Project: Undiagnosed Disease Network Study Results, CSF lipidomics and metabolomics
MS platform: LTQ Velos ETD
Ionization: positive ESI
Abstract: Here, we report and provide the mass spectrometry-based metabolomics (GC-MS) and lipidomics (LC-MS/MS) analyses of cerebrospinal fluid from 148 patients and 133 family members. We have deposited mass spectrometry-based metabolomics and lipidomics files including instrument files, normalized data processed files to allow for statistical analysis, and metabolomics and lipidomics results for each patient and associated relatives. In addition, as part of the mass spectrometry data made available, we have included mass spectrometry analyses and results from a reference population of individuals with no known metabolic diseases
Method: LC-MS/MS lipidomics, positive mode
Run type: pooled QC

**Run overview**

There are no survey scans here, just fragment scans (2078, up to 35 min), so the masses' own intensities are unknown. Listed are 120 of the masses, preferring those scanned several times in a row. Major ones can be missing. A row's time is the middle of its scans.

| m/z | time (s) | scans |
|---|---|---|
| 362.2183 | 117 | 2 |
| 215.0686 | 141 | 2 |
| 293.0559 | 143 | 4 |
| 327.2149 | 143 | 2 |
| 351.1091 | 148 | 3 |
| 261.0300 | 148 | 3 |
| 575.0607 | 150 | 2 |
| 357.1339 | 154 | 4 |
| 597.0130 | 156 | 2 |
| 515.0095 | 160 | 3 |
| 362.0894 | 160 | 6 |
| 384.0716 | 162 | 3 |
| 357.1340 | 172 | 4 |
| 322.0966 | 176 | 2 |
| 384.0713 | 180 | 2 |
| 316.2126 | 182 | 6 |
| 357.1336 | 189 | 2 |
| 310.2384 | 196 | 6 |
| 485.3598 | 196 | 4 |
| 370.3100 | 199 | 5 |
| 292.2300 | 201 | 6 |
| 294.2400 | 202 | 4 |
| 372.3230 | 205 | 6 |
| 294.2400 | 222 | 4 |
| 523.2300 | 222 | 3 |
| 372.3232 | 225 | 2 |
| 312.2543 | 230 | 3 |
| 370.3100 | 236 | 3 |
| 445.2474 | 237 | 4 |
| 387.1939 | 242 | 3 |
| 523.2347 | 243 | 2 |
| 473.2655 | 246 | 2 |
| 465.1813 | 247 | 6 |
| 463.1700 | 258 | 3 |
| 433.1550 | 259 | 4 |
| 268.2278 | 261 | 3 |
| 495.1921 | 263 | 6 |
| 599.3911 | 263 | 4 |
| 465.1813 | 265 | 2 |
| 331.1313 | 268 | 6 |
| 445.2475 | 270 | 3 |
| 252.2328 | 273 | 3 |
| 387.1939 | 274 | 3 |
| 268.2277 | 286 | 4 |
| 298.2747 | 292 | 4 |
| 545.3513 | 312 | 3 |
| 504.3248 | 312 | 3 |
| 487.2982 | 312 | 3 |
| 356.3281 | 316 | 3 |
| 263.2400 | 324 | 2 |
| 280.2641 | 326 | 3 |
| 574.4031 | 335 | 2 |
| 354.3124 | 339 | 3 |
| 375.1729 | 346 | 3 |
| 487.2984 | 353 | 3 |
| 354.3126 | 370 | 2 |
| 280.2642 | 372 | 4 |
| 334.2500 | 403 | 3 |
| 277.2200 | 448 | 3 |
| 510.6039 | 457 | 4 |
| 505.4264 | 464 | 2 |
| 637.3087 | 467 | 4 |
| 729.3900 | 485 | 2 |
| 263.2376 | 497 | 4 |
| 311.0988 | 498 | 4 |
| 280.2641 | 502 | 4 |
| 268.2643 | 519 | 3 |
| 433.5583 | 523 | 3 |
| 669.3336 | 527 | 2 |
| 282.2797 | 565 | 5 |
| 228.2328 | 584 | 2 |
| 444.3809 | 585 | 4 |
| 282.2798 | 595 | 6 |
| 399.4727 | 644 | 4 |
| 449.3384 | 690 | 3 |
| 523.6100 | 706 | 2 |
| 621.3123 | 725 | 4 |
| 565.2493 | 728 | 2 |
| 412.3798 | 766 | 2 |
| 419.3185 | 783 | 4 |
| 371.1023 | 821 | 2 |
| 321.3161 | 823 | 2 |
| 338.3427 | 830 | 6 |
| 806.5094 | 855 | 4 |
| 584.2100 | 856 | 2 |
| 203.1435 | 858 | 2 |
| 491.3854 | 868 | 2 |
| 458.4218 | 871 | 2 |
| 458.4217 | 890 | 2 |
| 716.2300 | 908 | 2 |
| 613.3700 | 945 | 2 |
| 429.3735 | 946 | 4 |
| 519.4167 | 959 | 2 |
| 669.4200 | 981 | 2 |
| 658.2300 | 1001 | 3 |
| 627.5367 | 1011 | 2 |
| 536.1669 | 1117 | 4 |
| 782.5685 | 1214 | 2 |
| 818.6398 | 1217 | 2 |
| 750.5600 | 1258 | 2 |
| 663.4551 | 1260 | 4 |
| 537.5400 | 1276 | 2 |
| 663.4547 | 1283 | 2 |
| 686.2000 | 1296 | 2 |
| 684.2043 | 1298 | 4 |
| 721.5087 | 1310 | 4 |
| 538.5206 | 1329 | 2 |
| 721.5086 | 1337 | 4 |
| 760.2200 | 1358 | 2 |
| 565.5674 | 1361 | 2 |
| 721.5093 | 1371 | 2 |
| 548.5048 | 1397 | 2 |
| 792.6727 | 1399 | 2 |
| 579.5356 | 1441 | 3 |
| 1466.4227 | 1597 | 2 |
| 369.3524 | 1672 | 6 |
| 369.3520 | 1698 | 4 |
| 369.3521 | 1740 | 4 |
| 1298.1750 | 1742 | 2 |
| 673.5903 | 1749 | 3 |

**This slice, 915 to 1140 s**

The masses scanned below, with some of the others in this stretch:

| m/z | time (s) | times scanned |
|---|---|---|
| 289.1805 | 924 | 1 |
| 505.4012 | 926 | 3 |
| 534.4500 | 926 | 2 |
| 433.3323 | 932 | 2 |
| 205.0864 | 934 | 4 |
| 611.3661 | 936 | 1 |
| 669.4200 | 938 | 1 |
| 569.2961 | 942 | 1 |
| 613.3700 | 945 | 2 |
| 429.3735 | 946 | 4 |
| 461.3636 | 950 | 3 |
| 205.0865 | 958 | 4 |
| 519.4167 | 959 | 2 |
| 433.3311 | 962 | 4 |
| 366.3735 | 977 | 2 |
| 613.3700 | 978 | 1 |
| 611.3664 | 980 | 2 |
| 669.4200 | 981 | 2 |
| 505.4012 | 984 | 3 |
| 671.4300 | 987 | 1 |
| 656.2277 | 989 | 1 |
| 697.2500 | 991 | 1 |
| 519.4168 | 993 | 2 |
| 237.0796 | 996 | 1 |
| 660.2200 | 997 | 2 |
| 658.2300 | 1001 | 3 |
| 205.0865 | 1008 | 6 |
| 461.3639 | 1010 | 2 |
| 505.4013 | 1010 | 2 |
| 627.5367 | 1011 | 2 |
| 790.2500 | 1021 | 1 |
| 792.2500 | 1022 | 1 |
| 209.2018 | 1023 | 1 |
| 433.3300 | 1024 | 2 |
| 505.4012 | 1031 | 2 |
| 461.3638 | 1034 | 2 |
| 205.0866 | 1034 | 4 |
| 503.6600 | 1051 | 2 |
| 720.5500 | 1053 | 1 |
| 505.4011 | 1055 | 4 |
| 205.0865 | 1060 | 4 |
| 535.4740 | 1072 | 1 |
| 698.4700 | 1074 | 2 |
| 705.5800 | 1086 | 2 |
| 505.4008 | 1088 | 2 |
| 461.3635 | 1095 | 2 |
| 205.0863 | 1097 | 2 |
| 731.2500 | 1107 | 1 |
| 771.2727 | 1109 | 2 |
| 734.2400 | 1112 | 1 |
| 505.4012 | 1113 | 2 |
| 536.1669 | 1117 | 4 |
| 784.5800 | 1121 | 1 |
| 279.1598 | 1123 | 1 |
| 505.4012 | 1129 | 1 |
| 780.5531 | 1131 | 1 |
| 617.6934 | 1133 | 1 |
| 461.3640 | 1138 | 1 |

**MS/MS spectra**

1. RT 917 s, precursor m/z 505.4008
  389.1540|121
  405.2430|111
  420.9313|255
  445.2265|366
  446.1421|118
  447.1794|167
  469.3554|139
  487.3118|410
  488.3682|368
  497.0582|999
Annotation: Best ion formula, uncertain: C30H53N2O4+. A better scan would help confirm this. Some main peaks are unassigned, so the spectrum may be mixed.

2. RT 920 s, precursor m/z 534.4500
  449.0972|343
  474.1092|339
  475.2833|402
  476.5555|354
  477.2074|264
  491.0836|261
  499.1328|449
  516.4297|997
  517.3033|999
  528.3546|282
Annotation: Best ion formula, uncertain: C33H60NO4+. A better scan would help confirm this. Some main peaks are unassigned, so the spectrum may be mixed.

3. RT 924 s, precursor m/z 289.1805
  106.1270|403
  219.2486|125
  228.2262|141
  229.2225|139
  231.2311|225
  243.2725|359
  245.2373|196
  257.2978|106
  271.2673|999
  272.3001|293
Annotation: Best ion formula, uncertain: C18H25O3+. A better scan would help confirm this. Some main peaks are unassigned, so the spectrum may be mixed.

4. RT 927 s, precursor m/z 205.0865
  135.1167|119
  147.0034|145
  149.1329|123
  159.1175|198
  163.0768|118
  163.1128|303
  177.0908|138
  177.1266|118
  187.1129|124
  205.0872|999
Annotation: Best ion formula, uncertain: C12H13O3+. A better scan would help confirm this.

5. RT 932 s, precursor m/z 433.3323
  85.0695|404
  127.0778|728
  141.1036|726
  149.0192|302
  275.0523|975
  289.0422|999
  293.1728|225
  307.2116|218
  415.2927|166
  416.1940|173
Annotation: Best ion formula, uncertain: C27H45O4+. A better scan would help confirm this. Some main peaks are unassigned, so the spectrum may be mixed.

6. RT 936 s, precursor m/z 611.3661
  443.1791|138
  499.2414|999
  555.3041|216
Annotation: Best ion formula, uncertain: C40H52O3P+.
Peak formulas, by exact mass:
- 443.1791 C28H28O3P+
- 499.2414 C32H36O3P+
- 555.3041 C36H44O3P+ loss of C4H8
Possible structures for C40H51O3P [M+H]+ (probability):
- CC(C)(C)c1ccc(OP(Oc2ccc(-c3ccccc3)cc2)Oc2ccc(C(C)(C)C)cc2C(C)(C)C)c(C(C)(C)C)c1 (in silico), p=0.10
- not listed, p=0.90

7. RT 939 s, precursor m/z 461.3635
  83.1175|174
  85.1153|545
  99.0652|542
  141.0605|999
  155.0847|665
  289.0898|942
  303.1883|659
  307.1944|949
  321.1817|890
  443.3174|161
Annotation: Composition C29H49O4+; not identified further. A better scan would help confirm this. Some main peaks are unassigned, so the spectrum may be mixed.

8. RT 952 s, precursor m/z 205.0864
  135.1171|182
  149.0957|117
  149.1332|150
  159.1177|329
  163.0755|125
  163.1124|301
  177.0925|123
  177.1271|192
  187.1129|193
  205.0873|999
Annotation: Best ion formula, uncertain: C12H13O3+. A better scan would help confirm this.

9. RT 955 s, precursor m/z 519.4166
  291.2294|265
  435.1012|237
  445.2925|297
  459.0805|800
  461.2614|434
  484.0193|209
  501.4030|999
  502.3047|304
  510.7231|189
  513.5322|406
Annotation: Best ion formula, uncertain: C31H55N2O4+. A better scan would help confirm this.

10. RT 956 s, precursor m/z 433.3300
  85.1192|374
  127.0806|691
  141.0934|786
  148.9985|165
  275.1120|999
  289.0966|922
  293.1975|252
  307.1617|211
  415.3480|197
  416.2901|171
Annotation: Best ion formula, uncertain: C27H45O4+. A better scan would help confirm this. Some main peaks are unassigned, so the spectrum may be mixed.

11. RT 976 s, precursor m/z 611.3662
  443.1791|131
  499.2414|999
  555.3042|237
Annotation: Best ion formula, uncertain: C40H52O3P+.
Peak formulas, by exact mass:
- 443.1791 C28H28O3P+
- 499.2414 C32H36O3P+
- 555.3042 C36H44O3P+ loss of C4H8
Possible structures for C40H51O3P [M+H]+ (probability):
- CC(C)(C)c1ccc(OP(Oc2ccc(-c3ccccc3)cc2)Oc2ccc(C(C)(C)C)cc2C(C)(C)C)c(C(C)(C)C)c1 (in silico), p=0.10
- not listed, p=0.90

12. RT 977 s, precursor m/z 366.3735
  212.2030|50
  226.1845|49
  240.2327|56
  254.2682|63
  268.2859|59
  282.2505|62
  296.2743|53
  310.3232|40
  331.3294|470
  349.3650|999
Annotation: Best ion formula, uncertain: C24H48NO+. A better scan would help confirm this. Some main peaks are unassigned, so the spectrum may be mixed.

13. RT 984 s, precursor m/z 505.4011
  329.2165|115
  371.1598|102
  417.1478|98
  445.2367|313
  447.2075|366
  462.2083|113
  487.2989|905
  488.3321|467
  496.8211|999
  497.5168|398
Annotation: Best ion formula, uncertain: C30H53N2O4+. A better scan would help confirm this. Some main peaks are unassigned, so the spectrum may be mixed.

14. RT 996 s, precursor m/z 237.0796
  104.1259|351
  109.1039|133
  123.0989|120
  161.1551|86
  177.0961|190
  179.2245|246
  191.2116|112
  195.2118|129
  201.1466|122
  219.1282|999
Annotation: No formula scored well. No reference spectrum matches.

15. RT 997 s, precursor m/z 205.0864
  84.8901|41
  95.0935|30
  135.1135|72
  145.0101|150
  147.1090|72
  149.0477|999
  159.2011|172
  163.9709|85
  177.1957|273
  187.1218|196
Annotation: Best ion formula, uncertain: C12H13O3+. A better scan would help confirm this. Some main peaks are unassigned, so the spectrum may be mixed.

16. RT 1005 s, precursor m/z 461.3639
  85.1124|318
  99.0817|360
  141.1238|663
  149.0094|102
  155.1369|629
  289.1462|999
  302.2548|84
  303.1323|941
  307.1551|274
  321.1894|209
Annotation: Composition C29H49O4+; not identified further. A better scan would help confirm this. Some main peaks are unassigned, so the spectrum may be mixed.

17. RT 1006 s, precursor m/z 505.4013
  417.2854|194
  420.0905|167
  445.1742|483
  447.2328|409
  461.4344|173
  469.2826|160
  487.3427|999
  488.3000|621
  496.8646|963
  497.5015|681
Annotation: Best ion formula, uncertain: C30H53N2O4+. A better scan would help confirm this. Some main peaks are unassigned, so the spectrum may be mixed.

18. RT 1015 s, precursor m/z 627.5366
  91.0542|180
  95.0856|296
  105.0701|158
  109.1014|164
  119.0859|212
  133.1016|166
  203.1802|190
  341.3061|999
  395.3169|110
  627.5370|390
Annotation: Best ion formula, uncertain: C41H71O4+.
Peak formulas, by exact mass:
- 91.0542 C7H7+
- 95.0856 C7H11+
- 105.0701 C8H9+
- 109.1014 C8H13+
- 119.0859 C9H11+
- 133.1016 C10H13+
- 203.1802 C15H23+
- 341.3061 C21H41O3+
- 395.3169 C24H43O4+
- 627.5370 C41H71O4+ (precursor)

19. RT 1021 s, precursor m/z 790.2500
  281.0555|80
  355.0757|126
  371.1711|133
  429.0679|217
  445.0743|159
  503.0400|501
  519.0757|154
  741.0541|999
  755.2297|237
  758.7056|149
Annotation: Likely siloxane background ion. A better scan would help confirm this.

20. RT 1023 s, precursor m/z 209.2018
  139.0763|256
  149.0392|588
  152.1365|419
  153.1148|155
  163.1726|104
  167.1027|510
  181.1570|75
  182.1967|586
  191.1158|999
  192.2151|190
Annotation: Best ion formula, uncertain: C13H25N2+. A better scan would help confirm this. Some main peaks are unassigned, so the spectrum may be mixed.

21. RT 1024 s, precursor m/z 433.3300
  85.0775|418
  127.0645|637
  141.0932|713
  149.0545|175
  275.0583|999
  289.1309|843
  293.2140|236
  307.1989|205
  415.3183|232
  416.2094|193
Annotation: Best ion formula, uncertain: C27H45O4+. A better scan would help confirm this. Some main peaks are unassigned, so the spectrum may be mixed.

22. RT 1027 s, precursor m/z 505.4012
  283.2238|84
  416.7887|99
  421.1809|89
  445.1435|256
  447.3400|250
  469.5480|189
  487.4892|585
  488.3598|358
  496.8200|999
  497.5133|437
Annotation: Best ion formula, uncertain: C30H53N2O4+. A better scan would help confirm this. Some main peaks are unassigned, so the spectrum may be mixed.

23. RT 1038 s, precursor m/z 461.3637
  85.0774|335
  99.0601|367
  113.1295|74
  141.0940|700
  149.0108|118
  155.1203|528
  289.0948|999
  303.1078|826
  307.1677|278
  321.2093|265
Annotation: Best ion formula, uncertain: C29H49O4+. A better scan would help confirm this. Some main peaks are unassigned, so the spectrum may be mixed.

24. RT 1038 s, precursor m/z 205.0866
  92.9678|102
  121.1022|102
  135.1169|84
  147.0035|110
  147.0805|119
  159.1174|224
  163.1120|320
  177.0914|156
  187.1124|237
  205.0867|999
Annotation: Best ion formula, uncertain: C12H13O3+. A better scan would help confirm this.

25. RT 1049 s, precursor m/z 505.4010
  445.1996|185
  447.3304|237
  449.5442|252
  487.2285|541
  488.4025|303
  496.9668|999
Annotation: Best ion formula, uncertain: C30H53N2O4+. A better scan would help confirm this.

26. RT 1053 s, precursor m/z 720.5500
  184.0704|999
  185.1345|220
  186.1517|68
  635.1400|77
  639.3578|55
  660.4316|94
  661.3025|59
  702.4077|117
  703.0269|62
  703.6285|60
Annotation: Best ion formula, uncertain: C39H79NO8P+.

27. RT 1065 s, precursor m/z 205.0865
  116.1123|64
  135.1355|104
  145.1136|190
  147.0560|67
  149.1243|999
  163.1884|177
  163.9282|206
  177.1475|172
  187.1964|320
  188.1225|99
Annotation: Best ion formula, uncertain: C12H13O3+. A better scan would help confirm this. Some main peaks are unassigned, so the spectrum may be mixed.

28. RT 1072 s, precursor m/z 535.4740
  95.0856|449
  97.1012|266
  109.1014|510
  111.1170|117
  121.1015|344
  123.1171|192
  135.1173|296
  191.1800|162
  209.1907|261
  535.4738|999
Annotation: Best ion formula, uncertain: C34H63O4+.
Peak formulas, by exact mass:
- 95.0856 C7H11+
- 97.1012 C7H13+
- 109.1014 C8H13+
- 111.1170 C8H15+
- 121.1015 C9H13+
- 123.1171 C9H15+
- 135.1173 C10H15+
- 191.1800 C14H23+
- 209.1907 C14H25O+
- 535.4738 C34H63O4+ (precursor)

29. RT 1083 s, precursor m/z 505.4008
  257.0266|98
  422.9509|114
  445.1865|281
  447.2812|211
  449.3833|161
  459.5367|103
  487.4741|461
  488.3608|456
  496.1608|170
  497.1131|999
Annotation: Best ion formula, uncertain: C30H53N2O4+. A better scan would help confirm this.

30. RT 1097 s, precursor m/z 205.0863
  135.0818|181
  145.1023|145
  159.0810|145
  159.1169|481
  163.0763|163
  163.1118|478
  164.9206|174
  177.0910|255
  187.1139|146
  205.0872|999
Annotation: Best ion formula, uncertain: C12H13O3+. A better scan would help confirm this.

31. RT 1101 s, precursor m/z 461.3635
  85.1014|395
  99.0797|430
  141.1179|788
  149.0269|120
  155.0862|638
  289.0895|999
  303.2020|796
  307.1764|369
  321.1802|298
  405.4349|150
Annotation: Best ion formula, uncertain: C29H49O4+. A better scan would help confirm this. Some main peaks are unassigned, so the spectrum may be mixed.

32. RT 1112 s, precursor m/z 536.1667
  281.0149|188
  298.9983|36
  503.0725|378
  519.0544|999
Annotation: Likely siloxane background ion. A better scan would help confirm this.

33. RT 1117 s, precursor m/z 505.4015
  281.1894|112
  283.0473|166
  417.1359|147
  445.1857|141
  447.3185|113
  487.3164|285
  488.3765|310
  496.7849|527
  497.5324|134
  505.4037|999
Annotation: Best ion formula, uncertain: C30H53N2O4+. A better scan would help confirm this.

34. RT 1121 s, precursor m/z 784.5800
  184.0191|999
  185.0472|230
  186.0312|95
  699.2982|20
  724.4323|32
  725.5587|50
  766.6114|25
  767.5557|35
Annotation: Best ion formula, uncertain: C44H81NO8P+. What was isolated is the M+2 isotope of that ion.

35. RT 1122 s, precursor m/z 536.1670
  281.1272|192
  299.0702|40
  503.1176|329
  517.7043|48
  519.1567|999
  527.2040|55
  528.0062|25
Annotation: Likely siloxane background ion. A better scan would help confirm this.

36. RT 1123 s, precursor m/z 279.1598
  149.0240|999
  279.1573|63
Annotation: C16H23O4+; most likely C16H22O4 as [M+H]+. No structure assigned. Likely class: Benzene and substituted derivatives.
Peak formulas, by exact mass:
- 149.0240 C8H5O3+
- 279.1573 C16H23O4+ (precursor)

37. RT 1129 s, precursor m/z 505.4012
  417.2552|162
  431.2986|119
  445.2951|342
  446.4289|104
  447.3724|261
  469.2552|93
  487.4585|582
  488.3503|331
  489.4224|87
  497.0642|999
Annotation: Best ion formula, uncertain: C30H53N2O4+. A better scan would help confirm this.

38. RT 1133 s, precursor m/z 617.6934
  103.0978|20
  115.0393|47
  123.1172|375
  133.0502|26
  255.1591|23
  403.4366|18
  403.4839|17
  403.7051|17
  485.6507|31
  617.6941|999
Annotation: Small ions: 123.1172 C9H15+, 115.0393 C5H7O3+, 103.0978 C3H11N4+. No formula scored well. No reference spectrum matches.

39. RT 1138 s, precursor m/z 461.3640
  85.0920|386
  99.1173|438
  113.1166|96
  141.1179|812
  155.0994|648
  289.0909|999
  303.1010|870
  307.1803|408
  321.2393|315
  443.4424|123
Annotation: Best ion formula, uncertain: C29H49O4+. A better scan would help confirm this. Some main peaks are unassigned, so the spectrum may be mixed.

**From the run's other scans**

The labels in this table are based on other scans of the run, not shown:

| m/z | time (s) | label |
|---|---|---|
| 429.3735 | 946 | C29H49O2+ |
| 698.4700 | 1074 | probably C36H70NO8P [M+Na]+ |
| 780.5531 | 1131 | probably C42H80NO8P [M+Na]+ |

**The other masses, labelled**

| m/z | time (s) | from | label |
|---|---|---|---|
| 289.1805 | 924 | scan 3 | tentatively C18H25O3+ (the spectrum may be mixed) |
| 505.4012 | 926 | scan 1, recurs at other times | tentatively C30H53N2O4+ (the spectrum may be mixed) (perhaps background, or a peak's tail) |
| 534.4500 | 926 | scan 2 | tentatively C33H60NO4+ (the spectrum may be mixed) |
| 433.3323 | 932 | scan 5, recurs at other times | tentatively C27H45O4+ (the spectrum may be mixed) (perhaps background, or a peak's tail) |
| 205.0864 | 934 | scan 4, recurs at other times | tentatively C12H13O3+ (perhaps background, or a peak's tail) |
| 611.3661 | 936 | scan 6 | tentatively C40H52O3P+ |
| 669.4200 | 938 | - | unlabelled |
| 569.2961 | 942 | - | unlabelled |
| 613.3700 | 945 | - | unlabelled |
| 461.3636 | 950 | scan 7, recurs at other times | probably C29H49O4+ (the spectrum may be mixed) (perhaps background, or a peak's tail) |
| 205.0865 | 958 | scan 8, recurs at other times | tentatively C12H13O3+ (perhaps background, or a peak's tail) |
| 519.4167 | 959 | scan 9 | tentatively C31H55N2O4+ |
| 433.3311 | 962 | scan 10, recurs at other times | tentatively C27H45O4+ (the spectrum may be mixed) (perhaps background, or a peak's tail) |
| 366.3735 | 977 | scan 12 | tentatively C24H48NO+ (the spectrum may be mixed) |
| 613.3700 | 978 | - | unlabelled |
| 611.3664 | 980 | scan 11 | tentatively C40H52O3P+ |
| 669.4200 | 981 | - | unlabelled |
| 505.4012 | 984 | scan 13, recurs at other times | tentatively C30H53N2O4+ (the spectrum may be mixed) (perhaps background, or a peak's tail) |
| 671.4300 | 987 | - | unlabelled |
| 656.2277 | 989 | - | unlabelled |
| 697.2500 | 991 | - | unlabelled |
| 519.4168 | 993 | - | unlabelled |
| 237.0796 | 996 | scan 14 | unlabelled |
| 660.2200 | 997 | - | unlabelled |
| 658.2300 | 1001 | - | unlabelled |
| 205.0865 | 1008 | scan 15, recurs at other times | tentatively C12H13O3+ (the spectrum may be mixed) (perhaps background, or a peak's tail) |
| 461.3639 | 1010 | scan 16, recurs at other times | probably C29H49O4+ (the spectrum may be mixed) (perhaps background, or a peak's tail) |
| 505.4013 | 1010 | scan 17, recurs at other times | tentatively C30H53N2O4+ (the spectrum may be mixed) (perhaps background, or a peak's tail) |
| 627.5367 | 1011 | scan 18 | tentatively C41H71O4+ |
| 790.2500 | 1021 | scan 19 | probably a siloxane background ion |
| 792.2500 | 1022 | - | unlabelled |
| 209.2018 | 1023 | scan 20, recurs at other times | tentatively C13H25N2+ (the spectrum may be mixed) (perhaps background, or a peak's tail) |
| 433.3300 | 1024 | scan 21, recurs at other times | tentatively C27H45O4+ (the spectrum may be mixed) (perhaps background, or a peak's tail) |
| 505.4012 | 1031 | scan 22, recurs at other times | tentatively C30H53N2O4+ (the spectrum may be mixed) (perhaps background, or a peak's tail) |
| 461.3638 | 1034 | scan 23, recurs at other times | tentatively C29H49O4+ (the spectrum may be mixed) (perhaps background, or a peak's tail) |
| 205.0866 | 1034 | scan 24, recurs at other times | tentatively C12H13O3+ (perhaps background, or a peak's tail) |
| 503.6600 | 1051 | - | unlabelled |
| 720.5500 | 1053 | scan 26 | tentatively C39H79NO8P+ |
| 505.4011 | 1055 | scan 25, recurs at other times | tentatively C30H53N2O4+ (perhaps background, or a peak's tail) |
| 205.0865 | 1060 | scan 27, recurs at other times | tentatively C12H13O3+ (the spectrum may be mixed) (perhaps background, or a peak's tail) |
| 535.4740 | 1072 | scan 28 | tentatively C34H63O4+ |
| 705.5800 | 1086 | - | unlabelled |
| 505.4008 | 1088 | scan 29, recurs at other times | tentatively C30H53N2O4+ (perhaps background, or a peak's tail) |
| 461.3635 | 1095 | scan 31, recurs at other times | tentatively C29H49O4+ (the spectrum may be mixed) (perhaps background, or a peak's tail) |
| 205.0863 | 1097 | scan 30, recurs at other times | tentatively C12H13O3+ (perhaps background, or a peak's tail) |
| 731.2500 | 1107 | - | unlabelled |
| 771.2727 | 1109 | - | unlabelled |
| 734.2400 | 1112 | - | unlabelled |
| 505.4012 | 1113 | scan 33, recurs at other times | tentatively C30H53N2O4+ (perhaps background, or a peak's tail) |
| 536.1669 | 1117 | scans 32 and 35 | probably a siloxane background ion |
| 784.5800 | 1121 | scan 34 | perhaps an isotope peak of C44H81NO8P+ |
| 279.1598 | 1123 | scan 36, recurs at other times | probably C16H22O4 [M+H]+ (perhaps background, or a peak's tail) |
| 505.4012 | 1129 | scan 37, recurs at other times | tentatively C30H53N2O4+ (perhaps background, or a peak's tail) |
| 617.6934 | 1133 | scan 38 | unlabelled |
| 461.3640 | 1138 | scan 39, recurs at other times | tentatively C29H49O4+ (the spectrum may be mixed) (perhaps background, or a peak's tail) |